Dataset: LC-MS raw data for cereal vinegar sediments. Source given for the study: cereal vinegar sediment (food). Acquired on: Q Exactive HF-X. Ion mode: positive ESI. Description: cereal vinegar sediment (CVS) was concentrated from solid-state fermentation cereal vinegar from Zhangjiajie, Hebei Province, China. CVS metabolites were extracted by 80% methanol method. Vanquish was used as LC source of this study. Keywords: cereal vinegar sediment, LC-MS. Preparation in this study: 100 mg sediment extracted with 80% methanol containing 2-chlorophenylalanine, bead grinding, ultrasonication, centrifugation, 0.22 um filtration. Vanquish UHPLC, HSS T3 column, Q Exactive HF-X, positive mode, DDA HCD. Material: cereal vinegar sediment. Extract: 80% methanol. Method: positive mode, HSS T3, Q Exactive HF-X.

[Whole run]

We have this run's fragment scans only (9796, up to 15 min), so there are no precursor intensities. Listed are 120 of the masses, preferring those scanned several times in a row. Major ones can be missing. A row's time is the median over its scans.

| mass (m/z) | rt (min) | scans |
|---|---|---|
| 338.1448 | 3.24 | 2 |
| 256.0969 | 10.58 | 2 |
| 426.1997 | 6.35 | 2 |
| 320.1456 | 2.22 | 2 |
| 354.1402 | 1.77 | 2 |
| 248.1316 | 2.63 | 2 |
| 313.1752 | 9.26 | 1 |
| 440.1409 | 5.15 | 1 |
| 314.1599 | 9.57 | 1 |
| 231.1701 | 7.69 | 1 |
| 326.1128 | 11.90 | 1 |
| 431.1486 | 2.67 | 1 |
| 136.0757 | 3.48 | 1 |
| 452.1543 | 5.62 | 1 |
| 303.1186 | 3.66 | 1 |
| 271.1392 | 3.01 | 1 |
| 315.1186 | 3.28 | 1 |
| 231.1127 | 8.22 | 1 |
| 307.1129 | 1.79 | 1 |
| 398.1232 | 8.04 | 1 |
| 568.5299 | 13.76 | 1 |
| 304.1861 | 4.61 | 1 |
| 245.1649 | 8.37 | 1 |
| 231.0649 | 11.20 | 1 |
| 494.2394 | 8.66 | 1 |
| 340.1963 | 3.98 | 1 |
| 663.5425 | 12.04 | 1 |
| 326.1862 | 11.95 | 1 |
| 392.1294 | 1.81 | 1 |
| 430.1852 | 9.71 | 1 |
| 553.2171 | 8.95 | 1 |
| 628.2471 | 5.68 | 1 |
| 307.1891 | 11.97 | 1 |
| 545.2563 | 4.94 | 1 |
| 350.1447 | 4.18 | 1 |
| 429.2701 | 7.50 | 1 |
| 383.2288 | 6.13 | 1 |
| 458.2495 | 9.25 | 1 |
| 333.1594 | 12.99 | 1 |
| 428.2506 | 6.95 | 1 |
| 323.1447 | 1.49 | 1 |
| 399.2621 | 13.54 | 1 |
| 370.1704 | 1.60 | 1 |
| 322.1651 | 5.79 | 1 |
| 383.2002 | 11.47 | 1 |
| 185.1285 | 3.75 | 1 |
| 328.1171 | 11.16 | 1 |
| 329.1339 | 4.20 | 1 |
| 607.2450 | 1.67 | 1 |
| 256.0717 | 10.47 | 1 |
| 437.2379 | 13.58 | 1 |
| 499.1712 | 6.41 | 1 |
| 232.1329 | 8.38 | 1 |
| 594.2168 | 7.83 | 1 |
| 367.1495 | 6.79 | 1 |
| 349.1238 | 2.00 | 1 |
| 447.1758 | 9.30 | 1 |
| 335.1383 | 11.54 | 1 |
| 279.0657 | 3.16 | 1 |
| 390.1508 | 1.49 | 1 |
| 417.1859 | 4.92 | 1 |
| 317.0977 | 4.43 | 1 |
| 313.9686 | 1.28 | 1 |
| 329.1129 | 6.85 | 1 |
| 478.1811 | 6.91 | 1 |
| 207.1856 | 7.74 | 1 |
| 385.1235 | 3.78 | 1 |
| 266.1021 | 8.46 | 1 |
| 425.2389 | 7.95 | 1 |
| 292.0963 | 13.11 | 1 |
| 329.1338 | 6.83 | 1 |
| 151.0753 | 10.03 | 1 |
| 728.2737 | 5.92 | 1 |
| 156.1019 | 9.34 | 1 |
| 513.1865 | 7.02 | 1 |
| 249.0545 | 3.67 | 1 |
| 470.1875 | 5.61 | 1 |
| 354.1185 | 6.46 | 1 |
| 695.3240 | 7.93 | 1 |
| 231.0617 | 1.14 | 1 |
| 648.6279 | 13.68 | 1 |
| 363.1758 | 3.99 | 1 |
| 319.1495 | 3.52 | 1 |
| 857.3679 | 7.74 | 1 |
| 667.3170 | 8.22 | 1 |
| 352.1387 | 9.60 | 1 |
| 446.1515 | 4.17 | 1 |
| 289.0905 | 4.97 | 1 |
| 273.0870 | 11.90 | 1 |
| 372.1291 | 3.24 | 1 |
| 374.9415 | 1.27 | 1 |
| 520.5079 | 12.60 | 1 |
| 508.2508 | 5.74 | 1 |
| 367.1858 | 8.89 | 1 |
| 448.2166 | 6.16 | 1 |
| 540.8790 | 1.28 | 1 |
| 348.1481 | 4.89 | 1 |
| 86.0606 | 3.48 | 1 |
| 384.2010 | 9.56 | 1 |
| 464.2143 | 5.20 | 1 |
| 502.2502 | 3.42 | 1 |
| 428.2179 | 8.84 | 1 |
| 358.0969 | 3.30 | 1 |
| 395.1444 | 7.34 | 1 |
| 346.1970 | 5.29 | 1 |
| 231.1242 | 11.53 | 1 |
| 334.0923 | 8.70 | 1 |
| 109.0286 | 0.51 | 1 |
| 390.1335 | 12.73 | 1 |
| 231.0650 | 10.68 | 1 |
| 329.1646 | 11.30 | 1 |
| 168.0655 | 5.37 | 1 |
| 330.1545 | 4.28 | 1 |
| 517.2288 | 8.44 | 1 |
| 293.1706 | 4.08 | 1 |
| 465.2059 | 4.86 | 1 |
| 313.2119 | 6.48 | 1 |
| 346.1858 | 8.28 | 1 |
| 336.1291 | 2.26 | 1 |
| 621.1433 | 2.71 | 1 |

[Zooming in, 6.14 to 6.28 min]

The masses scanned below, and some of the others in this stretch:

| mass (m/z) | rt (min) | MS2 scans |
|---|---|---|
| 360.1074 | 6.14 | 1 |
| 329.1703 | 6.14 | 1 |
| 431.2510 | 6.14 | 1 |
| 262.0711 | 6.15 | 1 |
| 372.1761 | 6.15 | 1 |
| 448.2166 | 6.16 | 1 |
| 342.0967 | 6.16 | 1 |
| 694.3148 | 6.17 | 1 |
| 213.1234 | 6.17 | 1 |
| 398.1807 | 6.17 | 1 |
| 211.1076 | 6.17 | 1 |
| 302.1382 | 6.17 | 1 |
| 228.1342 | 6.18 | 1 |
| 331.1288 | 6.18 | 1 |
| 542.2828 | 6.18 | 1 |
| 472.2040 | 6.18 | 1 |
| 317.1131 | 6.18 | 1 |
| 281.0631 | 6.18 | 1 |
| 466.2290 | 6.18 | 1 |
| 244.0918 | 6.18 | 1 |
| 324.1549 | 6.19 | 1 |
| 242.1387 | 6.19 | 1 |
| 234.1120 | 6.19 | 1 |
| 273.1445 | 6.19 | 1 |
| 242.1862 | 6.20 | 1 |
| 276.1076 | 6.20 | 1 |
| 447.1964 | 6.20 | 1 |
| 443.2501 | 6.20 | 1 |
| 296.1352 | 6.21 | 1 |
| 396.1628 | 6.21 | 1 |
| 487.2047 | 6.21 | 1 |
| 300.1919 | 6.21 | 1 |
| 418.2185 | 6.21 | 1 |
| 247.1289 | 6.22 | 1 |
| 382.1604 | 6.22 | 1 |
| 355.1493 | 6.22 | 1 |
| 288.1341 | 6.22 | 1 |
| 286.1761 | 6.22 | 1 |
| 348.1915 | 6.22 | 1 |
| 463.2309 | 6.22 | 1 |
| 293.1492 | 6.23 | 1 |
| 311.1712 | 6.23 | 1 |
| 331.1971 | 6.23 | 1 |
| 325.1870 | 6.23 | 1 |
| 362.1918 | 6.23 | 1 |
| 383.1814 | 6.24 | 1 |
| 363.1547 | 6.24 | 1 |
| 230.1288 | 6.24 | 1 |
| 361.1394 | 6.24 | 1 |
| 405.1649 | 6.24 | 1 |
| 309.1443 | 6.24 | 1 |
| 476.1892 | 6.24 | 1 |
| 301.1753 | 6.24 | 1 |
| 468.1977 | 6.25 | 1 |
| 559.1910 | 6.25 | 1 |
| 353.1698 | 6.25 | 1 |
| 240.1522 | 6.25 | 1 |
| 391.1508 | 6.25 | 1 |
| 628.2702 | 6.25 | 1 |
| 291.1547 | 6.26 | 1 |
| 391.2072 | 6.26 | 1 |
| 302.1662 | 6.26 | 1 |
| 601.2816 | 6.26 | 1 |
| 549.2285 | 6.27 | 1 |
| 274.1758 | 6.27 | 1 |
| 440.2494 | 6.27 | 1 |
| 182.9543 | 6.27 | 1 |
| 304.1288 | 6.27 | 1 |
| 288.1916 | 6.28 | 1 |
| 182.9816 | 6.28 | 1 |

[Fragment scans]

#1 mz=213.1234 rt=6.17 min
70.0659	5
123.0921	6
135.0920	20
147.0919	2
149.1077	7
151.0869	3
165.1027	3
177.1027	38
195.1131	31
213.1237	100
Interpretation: Composition C10H17N2O3+; not identified further.
Peaks:
213.1237 = C10H17N2O3+ precursor
195.1131 = C10H15N2O2+
177.1027 = C10H13N2O+
165.1027 = C9H13N2O+
151.0869 = C8H11N2O+
149.1077 = C9H13N2+
147.0919 = C9H11N2+
135.0920 = C8H11N2+
123.0921 = C7H11N2+
70.0659 = C4H8N+

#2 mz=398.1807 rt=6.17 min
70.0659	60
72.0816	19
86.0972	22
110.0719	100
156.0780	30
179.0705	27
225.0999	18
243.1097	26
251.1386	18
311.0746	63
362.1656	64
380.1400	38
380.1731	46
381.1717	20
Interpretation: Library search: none. No confident formula. Neutral losses: H2O to 380.1731. By mass alone: 110.0719 C5H8N3+, 86.0972 C5H12N+, 72.0816 C4H10N+, 70.0659 C4H8N+. Possible markers: 110.0719 (histidine immonium), 86.0972 (leucine or isoleucine immonium), 70.0659 (proline immonium).

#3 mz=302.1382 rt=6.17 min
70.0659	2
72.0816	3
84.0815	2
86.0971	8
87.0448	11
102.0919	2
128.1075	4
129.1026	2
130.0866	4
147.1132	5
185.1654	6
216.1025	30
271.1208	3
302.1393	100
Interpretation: Tentative composition C17H20NO4+.
Peaks:
302.1393 = C17H20NO4+ precursor
271.1208 = C16H17NO3+•
216.1025 = C13H14NO2+
130.0866 = C6H12NO2+
128.1075 = C7H14NO+
102.0919 = C5H12NO+
87.0448 = C4H7O2+
86.0971 = C5H12N+
84.0815 = C5H10N+
72.0816 = C4H10N+
70.0659 = C4H8N+

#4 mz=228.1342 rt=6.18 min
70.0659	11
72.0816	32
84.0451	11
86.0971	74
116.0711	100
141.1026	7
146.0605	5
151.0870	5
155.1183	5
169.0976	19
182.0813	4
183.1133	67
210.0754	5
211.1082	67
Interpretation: Composition C10H18N3O3+; not identified further. Class: Carboxylic acids and derivatives.
Peaks:
211.1082 = C10H15N2O3+
183.1133 = C9H15N2O2+
182.0813 = C9H12NO3+
169.0976 = C8H13N2O2+
155.1183 = C8H15N2O+
151.0870 = C8H11N2O+
146.0605 = C9H8NO+
141.1026 = C7H13N2O+
116.0711 = C5H10NO2+
86.0971 = C5H12N+
84.0451 = C4H6NO+
72.0816 = C4H10N+
70.0659 = C4H8N+

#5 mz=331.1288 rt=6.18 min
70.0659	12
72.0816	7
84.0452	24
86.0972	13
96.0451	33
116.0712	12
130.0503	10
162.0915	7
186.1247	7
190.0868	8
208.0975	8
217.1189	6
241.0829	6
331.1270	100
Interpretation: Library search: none. Ranked ion formulas (unconfirmed): C17H19N2O5+, score 0.59. The first would be C17H18N2O5 as [M+H]+. If C17H19N2O5+: fragments: 241.0829 C10H13N2O5+, 208.0975 C11H14NO3+, 190.0868 C11H12NO2+, 162.0915 C10H12NO+, 130.0503 C5H8NO3+, 116.0712 C5H10NO2+, 96.0451 C5H6NO+, 86.0972 C5H12N+, 84.0452 C4H6NO+, 72.0816 C4H10N+, 70.0659 C4H8N+.

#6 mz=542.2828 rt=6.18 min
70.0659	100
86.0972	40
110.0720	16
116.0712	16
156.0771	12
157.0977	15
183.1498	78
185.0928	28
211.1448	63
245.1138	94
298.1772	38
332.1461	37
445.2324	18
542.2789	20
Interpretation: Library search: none. No confident formula. By mass alone: 157.0977 C7H13N2O2+, 156.0771 C6H10N3O2+, 116.0712 C5H10NO2+, 110.0720 C5H8N3+, 86.0972 C5H12N+, 70.0659 C4H8N+. Possible markers: 110.0720 (histidine immonium), 86.0972 (leucine or isoleucine immonium), 70.0659 (proline immonium).

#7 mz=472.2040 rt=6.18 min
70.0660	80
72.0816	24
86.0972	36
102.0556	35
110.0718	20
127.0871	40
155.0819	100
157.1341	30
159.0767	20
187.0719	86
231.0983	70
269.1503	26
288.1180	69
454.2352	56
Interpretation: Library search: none. No confident formula. By mass alone: 159.0767 C6H11N2O3+, 157.1341 C8H17N2O+, 155.0819 C7H11N2O2+, 127.0871 C6H11N2O+, 110.0718 C5H8N3+, 102.0556 C4H8NO2+, 86.0972 C5H12N+, 72.0816 C4H10N+, 70.0660 C4H8N+. Possible markers: 110.0718 (histidine immonium), 86.0972 (leucine or isoleucine immonium), 70.0660 (proline immonium).

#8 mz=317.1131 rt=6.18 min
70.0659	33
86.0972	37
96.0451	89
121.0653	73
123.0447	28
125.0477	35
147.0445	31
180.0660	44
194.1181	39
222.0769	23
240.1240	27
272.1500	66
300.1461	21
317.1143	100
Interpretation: Tentative composition C16H17N2O5+.
Peaks:
317.1143 = C16H17N2O5+ precursor
222.0769 = C11H12NO4+
180.0660 = C9H10NO3+
147.0445 = C9H7O2+
125.0477 = C6H7NO2+•
123.0447 = C7H7O2+
121.0653 = C8H9O+
96.0451 = C5H6NO+
70.0659 = C4H8N+

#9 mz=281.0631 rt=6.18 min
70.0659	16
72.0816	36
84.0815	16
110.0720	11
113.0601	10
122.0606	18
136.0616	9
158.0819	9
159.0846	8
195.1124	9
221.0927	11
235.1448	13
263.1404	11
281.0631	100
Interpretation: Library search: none. No confident formula. By mass alone: 113.0601 C6H9O2+, 72.0816 C4H10N+, 70.0659 C4H8N+. Possible markers: 70.0659 (proline immonium).

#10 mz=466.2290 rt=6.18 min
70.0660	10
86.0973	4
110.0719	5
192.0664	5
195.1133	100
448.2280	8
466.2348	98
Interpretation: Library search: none. No confident formula. By mass alone: 70.0660 C4H8N+.

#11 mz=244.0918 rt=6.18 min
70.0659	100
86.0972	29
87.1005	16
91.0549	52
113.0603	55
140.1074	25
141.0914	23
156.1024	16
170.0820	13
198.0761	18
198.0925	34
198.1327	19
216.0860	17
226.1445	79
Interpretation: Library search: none. No confident formula. By mass alone: 170.0820 C8H12NO3+, 113.0603 C6H9O2+, 91.0549 C7H7+, 86.0972 C5H12N+, 70.0659 C4H8N+. Possible markers: 91.0549 (benzyl or tropylium), 86.0972 (leucine or isoleucine immonium), 70.0659 (proline immonium).

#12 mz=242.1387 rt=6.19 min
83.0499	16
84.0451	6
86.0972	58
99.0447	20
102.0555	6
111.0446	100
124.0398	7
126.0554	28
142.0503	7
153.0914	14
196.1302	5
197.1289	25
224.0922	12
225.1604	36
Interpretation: Ion C12H20NO4+, likely [M+H]+ of C12H19NO4; structure open.
Peaks:
153.0914 = C9H13O2+
142.0503 = C6H8NO3+
126.0554 = C6H8NO2+
124.0398 = C6H6NO2+
111.0446 = C6H7O2+
102.0555 = C4H8NO2+
99.0447 = C5H7O2+
86.0972 = C5H12N+
84.0451 = C4H6NO+
83.0499 = C5H7O+

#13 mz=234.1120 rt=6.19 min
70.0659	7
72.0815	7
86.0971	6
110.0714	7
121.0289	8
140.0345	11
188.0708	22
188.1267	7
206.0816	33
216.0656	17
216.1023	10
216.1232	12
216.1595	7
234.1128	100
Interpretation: Ion C13H16NO3+, likely [M+H]+ of C13H15NO3; structure open.
Peaks:
234.1128 = C13H16NO3+ precursor
216.1023 = C13H14NO2+
206.0816 = C11H12NO3+
188.0708 = C11H10NO2+
140.0345 = C6H6NO3+
121.0289 = C7H5O2+
86.0971 = C5H12N+
72.0815 = C4H10N+
70.0659 = C4H8N+

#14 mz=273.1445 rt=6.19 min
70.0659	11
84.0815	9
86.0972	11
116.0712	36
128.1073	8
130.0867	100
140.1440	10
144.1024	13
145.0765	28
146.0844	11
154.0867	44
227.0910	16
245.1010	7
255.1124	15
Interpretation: Composition C12H21N2O5+; not identified further. Class: Carboxylic acids and derivatives.
Peaks:
154.0867 = C8H12NO2+
146.0844 = C9H10N2+•
145.0765 = C9H9N2+
144.1024 = C7H14NO2+
140.1440 = C9H18N+
130.0867 = C6H12NO2+
128.1073 = C7H14NO+
116.0712 = C5H10NO2+
86.0972 = C5H12N+
84.0815 = C5H10N+
70.0659 = C4H8N+

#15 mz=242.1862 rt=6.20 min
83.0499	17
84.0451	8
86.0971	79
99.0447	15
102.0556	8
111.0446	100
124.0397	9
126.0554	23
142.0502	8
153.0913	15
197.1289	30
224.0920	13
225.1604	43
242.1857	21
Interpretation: Tentative composition C12H24N3O2+.
Peaks:
242.1857 = C12H24N3O2+ precursor
225.1604 = C12H21N2O2+
197.1289 = C10H17N2O2+
153.0913 = C9H13O2+
126.0554 = C6H8NO2+
124.0397 = C6H6NO2+
111.0446 = C6H7O2+
102.0556 = C4H8NO2+
99.0447 = C5H7O2+
86.0971 = C5H12N+
84.0451 = C4H6NO+
83.0499 = C5H7O+

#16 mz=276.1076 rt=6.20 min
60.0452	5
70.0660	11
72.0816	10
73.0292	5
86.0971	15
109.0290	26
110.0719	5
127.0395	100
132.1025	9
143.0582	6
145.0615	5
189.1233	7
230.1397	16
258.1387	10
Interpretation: Composition C11H18NO7+; not identified further.
Peaks:
127.0395 = C6H7O3+
109.0290 = C6H5O2+
73.0292 = C3H5O2+

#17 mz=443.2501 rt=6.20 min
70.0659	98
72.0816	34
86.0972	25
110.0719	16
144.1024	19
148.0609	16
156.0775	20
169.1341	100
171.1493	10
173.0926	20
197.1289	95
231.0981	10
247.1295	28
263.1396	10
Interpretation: Ion C20H35N4O7+, likely [M+H]+ of C20H34N4O7; structure open.
Peaks:
263.1396 = C14H19N2O3+
247.1295 = C10H19N2O5+
231.0981 = C9H15N2O5+
197.1289 = C10H17N2O2+
173.0926 = C7H13N2O3+
171.1493 = C9H19N2O+
169.1341 = C9H17N2O+
156.0775 = C6H10N3O2+
148.0609 = C5H10NO4+
144.1024 = C7H14NO2+
110.0719 = C5H8N3+
86.0972 = C5H12N+
72.0816 = C4H10N+
70.0659 = C4H8N+

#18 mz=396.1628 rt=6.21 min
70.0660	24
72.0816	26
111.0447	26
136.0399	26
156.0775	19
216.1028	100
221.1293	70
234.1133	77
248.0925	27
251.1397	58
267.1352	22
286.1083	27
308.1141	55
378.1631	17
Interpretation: Composition C17H27NNaO8+; not identified further. This ion alone may not settle the call.
Peaks:
308.1141 = C15H18NO6+
286.1083 = C16H16NO4+
234.1133 = C13H16NO3+
216.1028 = C13H14NO2+
136.0399 = C7H6NO2+
111.0447 = C6H7O2+
72.0816 = C4H10N+
70.0660 = C4H8N+

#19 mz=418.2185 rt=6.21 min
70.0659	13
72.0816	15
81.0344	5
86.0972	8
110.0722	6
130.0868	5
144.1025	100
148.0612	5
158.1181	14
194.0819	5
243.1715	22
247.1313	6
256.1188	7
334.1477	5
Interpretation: Ion C18H32N3O8+, likely [M+H]+ of C18H31N3O8; structure open.
Peaks:
256.1188 = C12H18NO5+
243.1715 = C12H23N2O3+
194.0819 = C10H12NO3+
158.1181 = C8H16NO2+
148.0612 = C5H10NO4+
144.1025 = C7H14NO2+
130.0868 = C6H12NO2+
110.0722 = C5H8N3+
86.0972 = C5H12N+
81.0344 = C5H5O+
72.0816 = C4H10N+
70.0659 = C4H8N+

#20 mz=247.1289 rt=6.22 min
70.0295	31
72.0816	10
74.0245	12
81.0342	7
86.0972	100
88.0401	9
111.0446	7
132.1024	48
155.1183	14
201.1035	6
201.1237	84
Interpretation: Composition C10H19N2O5+; not identified further.
Peaks:
201.1237 = C9H17N2O3+
155.1183 = C8H15N2O+
132.1024 = C6H14NO2+
111.0446 = C6H7O2+
88.0401 = C3H6NO2+
86.0972 = C5H12N+
81.0342 = C5H5O+
74.0245 = C2H4NO2+
72.0816 = C4H10N+
70.0295 = C3H4NO+

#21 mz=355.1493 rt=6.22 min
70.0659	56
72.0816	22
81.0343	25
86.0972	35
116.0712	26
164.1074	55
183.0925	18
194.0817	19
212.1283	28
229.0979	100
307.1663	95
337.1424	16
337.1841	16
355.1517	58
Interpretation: Ion C16H23N2O7+; neutral C16H22N2O7, RDBE 7; structure open.
Peaks:
355.1517 = C16H23N2O7+ precursor
229.0979 = C13H13N2O2+
212.1283 = C11H18NO3+
194.0817 = C10H12NO3+
183.0925 = C12H11N2+
164.1074 = C10H14NO+
116.0712 = C5H10NO2+
86.0972 = C5H12N+
81.0343 = C5H5O+
72.0816 = C4H10N+
70.0659 = C4H8N+

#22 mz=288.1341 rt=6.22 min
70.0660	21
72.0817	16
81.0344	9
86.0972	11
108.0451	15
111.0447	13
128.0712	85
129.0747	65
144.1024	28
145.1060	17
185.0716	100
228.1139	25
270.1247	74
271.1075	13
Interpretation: Composition C15H18N3O3+; not identified further.
Peaks:
270.1247 = C15H16N3O2+
228.1139 = C13H14N3O+
185.0716 = C11H9N2O+
144.1024 = C7H14NO2+
128.0712 = C6H10NO2+
111.0447 = C6H7O2+
108.0451 = C6H6NO+
86.0972 = C5H12N+
81.0344 = C5H5O+
72.0817 = C4H10N+
70.0660 = C4H8N+

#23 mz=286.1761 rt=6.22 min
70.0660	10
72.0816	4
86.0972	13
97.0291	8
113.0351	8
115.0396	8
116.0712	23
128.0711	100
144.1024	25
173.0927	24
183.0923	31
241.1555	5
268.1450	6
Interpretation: Ion C13H24N3O4+, likely [M+H]+ of C13H23N3O4; structure open.
Peaks:
241.1555 = C12H21N2O3+
183.0923 = C12H11N2+
173.0927 = C7H13N2O3+
144.1024 = C7H14NO2+
128.0711 = C6H10NO2+
116.0712 = C5H10NO2+
115.0396 = C5H7O3+
113.0351 = C4H5N2O2+
97.0291 = C5H5O2+
86.0972 = C5H12N+
72.0816 = C4H10N+
70.0660 = C4H8N+

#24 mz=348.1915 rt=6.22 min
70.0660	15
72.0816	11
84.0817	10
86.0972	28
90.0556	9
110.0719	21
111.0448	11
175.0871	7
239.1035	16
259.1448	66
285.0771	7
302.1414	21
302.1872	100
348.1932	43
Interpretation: Tentative composition C18H26N3O4+.
Peaks:
348.1932 = C18H26N3O4+ precursor
302.1872 = C17H24N3O2+
259.1448 = C15H19N2O2+
239.1035 = C11H15N2O4+
175.0871 = C10H11N2O+
111.0448 = C6H7O2+
110.0719 = C5H8N3+
90.0556 = C3H8NO2+
86.0972 = C5H12N+
84.0817 = C5H10N+
72.0816 = C4H10N+
70.0660 = C4H8N+

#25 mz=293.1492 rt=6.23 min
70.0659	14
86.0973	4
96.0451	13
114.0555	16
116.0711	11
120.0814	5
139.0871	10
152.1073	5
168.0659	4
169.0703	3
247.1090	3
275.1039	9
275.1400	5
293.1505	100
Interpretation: Composition C15H21N2O4+; not identified further.
Peaks:
293.1505 = C15H21N2O4+ precursor
275.1400 = C15H19N2O3+
247.1090 = C13H15N2O3+
168.0659 = C8H10NO3+
152.1073 = C9H14NO+
139.0871 = C7H11N2O+
120.0814 = C8H10N+
116.0711 = C5H10NO2+
114.0555 = C5H8NO2+
96.0451 = C5H6NO+
86.0973 = C5H12N+
70.0659 = C4H8N+

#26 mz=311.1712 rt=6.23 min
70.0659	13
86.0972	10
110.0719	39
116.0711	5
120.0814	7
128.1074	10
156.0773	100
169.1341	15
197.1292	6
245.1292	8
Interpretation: Ion C14H23N4O4+, likely [M+H]+ of C14H22N4O4; structure open.
Peaks:
197.1292 = C10H17N2O2+
169.1341 = C9H17N2O+
156.0773 = C6H10N3O2+
128.1074 = C7H14NO+
120.0814 = C8H10N+
116.0711 = C5H10NO2+
110.0719 = C5H8N3+
86.0972 = C5H12N+
70.0659 = C4H8N+

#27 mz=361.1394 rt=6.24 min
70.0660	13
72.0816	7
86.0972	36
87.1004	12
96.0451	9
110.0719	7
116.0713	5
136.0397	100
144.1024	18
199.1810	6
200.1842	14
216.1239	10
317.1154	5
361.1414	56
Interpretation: Tentative composition C18H21N2O6+.
Peaks:
361.1414 = C18H21N2O6+ precursor
317.1154 = C16H17N2O5+
144.1024 = C7H14NO2+
136.0397 = C7H6NO2+
116.0713 = C5H10NO2+
96.0451 = C5H6NO+
86.0972 = C5H12N+
72.0816 = C4H10N+
70.0660 = C4H8N+

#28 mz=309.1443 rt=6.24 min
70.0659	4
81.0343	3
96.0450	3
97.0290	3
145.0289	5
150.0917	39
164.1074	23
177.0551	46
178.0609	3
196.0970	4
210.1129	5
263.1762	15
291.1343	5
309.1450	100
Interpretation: Ion C15H21N2O5+, likely [M+H]+ of C15H20N2O5; structure open.
Peaks:
309.1450 = C15H21N2O5+ precursor
291.1343 = C15H19N2O4+
210.1129 = C11H16NO3+
196.0970 = C10H14NO3+
177.0551 = C10H9O3+
164.1074 = C10H14NO+
150.0917 = C9H12NO+
145.0289 = C9H5O2+
97.0290 = C5H5O2+
96.0450 = C5H6NO+
81.0343 = C5H5O+
70.0659 = C4H8N+

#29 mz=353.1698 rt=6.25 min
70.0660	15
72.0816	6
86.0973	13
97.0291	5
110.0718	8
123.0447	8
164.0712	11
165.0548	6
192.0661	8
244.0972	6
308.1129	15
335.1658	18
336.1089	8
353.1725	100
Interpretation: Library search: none. No confident formula. Neutral losses: C2H7N to 308.1129. By mass alone: 123.0447 C7H7O2+, 110.0718 C5H8N3+, 97.0291 C5H5O2+, 86.0973 C5H12N+, 72.0816 C4H10N+, 70.0660 C4H8N+. Possible markers: 110.0718 (histidine immonium), 86.0973 (leucine or isoleucine immonium), 70.0660 (proline immonium).

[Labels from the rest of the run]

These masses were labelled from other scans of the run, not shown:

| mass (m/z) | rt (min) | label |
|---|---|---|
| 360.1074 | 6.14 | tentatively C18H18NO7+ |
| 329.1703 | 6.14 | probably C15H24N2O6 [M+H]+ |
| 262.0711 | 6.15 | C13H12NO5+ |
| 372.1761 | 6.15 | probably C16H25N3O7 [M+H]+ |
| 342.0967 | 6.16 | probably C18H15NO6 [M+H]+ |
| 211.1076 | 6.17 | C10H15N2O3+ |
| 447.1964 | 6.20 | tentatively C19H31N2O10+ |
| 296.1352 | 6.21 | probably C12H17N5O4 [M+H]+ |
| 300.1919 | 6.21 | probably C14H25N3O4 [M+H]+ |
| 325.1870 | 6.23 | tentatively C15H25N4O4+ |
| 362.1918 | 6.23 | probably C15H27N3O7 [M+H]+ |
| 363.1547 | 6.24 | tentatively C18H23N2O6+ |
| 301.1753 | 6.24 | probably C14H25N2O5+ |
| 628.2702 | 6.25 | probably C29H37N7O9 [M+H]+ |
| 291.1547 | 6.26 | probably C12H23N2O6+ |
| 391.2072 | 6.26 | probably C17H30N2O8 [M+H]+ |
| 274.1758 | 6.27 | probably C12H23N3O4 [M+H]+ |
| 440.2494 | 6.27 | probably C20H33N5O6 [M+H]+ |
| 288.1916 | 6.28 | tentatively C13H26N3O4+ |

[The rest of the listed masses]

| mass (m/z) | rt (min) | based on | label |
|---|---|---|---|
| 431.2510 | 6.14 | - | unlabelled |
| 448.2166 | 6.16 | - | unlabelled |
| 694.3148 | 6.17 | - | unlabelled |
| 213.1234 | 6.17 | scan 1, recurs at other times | C10H17N2O3+ (perhaps background, or a peak's tail) |
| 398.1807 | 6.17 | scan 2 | unlabelled |
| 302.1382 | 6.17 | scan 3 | tentatively C17H20NO4+ |
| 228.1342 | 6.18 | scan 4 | C10H18N3O3+ |
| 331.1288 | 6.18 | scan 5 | unlabelled |
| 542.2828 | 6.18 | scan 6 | unlabelled |
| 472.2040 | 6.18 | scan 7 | unlabelled |
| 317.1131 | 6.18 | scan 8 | tentatively C16H17N2O5+ |
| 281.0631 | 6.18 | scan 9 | unlabelled |
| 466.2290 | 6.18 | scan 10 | unlabelled |
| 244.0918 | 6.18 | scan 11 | unlabelled |
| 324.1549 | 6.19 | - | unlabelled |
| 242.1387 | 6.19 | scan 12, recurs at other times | probably C12H19NO4 [M+H]+ (perhaps background, or a peak's tail) |
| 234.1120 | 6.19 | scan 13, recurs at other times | probably C13H15NO3 [M+H]+ (perhaps background, or a peak's tail) |
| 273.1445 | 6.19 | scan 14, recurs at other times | C12H21N2O5+ (perhaps background, or a peak's tail) |
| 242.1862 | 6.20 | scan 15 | tentatively C12H24N3O2+ |
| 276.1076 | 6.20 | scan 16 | C11H18NO7+ |
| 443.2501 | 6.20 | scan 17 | probably C20H34N4O7 [M+H]+ |
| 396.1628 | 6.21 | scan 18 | probably C17H27NNaO8+ |
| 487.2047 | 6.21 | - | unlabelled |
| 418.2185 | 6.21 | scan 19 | probably C18H31N3O8 [M+H]+ |
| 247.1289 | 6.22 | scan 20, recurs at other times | C10H19N2O5+ (perhaps background, or a peak's tail) |
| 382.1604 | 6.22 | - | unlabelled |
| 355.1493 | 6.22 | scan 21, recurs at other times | C16H23N2O7+ (perhaps background, or a peak's tail) |
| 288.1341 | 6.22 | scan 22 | C15H18N3O3+ |
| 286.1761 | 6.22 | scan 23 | probably C13H23N3O4 [M+H]+ |
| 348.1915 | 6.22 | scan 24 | tentatively C18H26N3O4+ |
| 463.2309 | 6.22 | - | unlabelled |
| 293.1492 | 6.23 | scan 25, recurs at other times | C15H21N2O4+ (perhaps background, or a peak's tail) |
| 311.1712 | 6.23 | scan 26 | probably C14H22N4O4 [M+H]+ |
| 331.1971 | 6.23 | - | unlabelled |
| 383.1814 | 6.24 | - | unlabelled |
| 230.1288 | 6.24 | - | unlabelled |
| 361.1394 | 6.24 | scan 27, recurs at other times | tentatively C18H21N2O6+ (perhaps background, or a peak's tail) |
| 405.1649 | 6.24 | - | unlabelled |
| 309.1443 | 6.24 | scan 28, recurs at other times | probably C15H20N2O5 [M+H]+ (perhaps background, or a peak's tail) |
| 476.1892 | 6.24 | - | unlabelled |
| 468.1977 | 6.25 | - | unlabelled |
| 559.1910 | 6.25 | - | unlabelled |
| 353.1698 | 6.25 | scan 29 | unlabelled |
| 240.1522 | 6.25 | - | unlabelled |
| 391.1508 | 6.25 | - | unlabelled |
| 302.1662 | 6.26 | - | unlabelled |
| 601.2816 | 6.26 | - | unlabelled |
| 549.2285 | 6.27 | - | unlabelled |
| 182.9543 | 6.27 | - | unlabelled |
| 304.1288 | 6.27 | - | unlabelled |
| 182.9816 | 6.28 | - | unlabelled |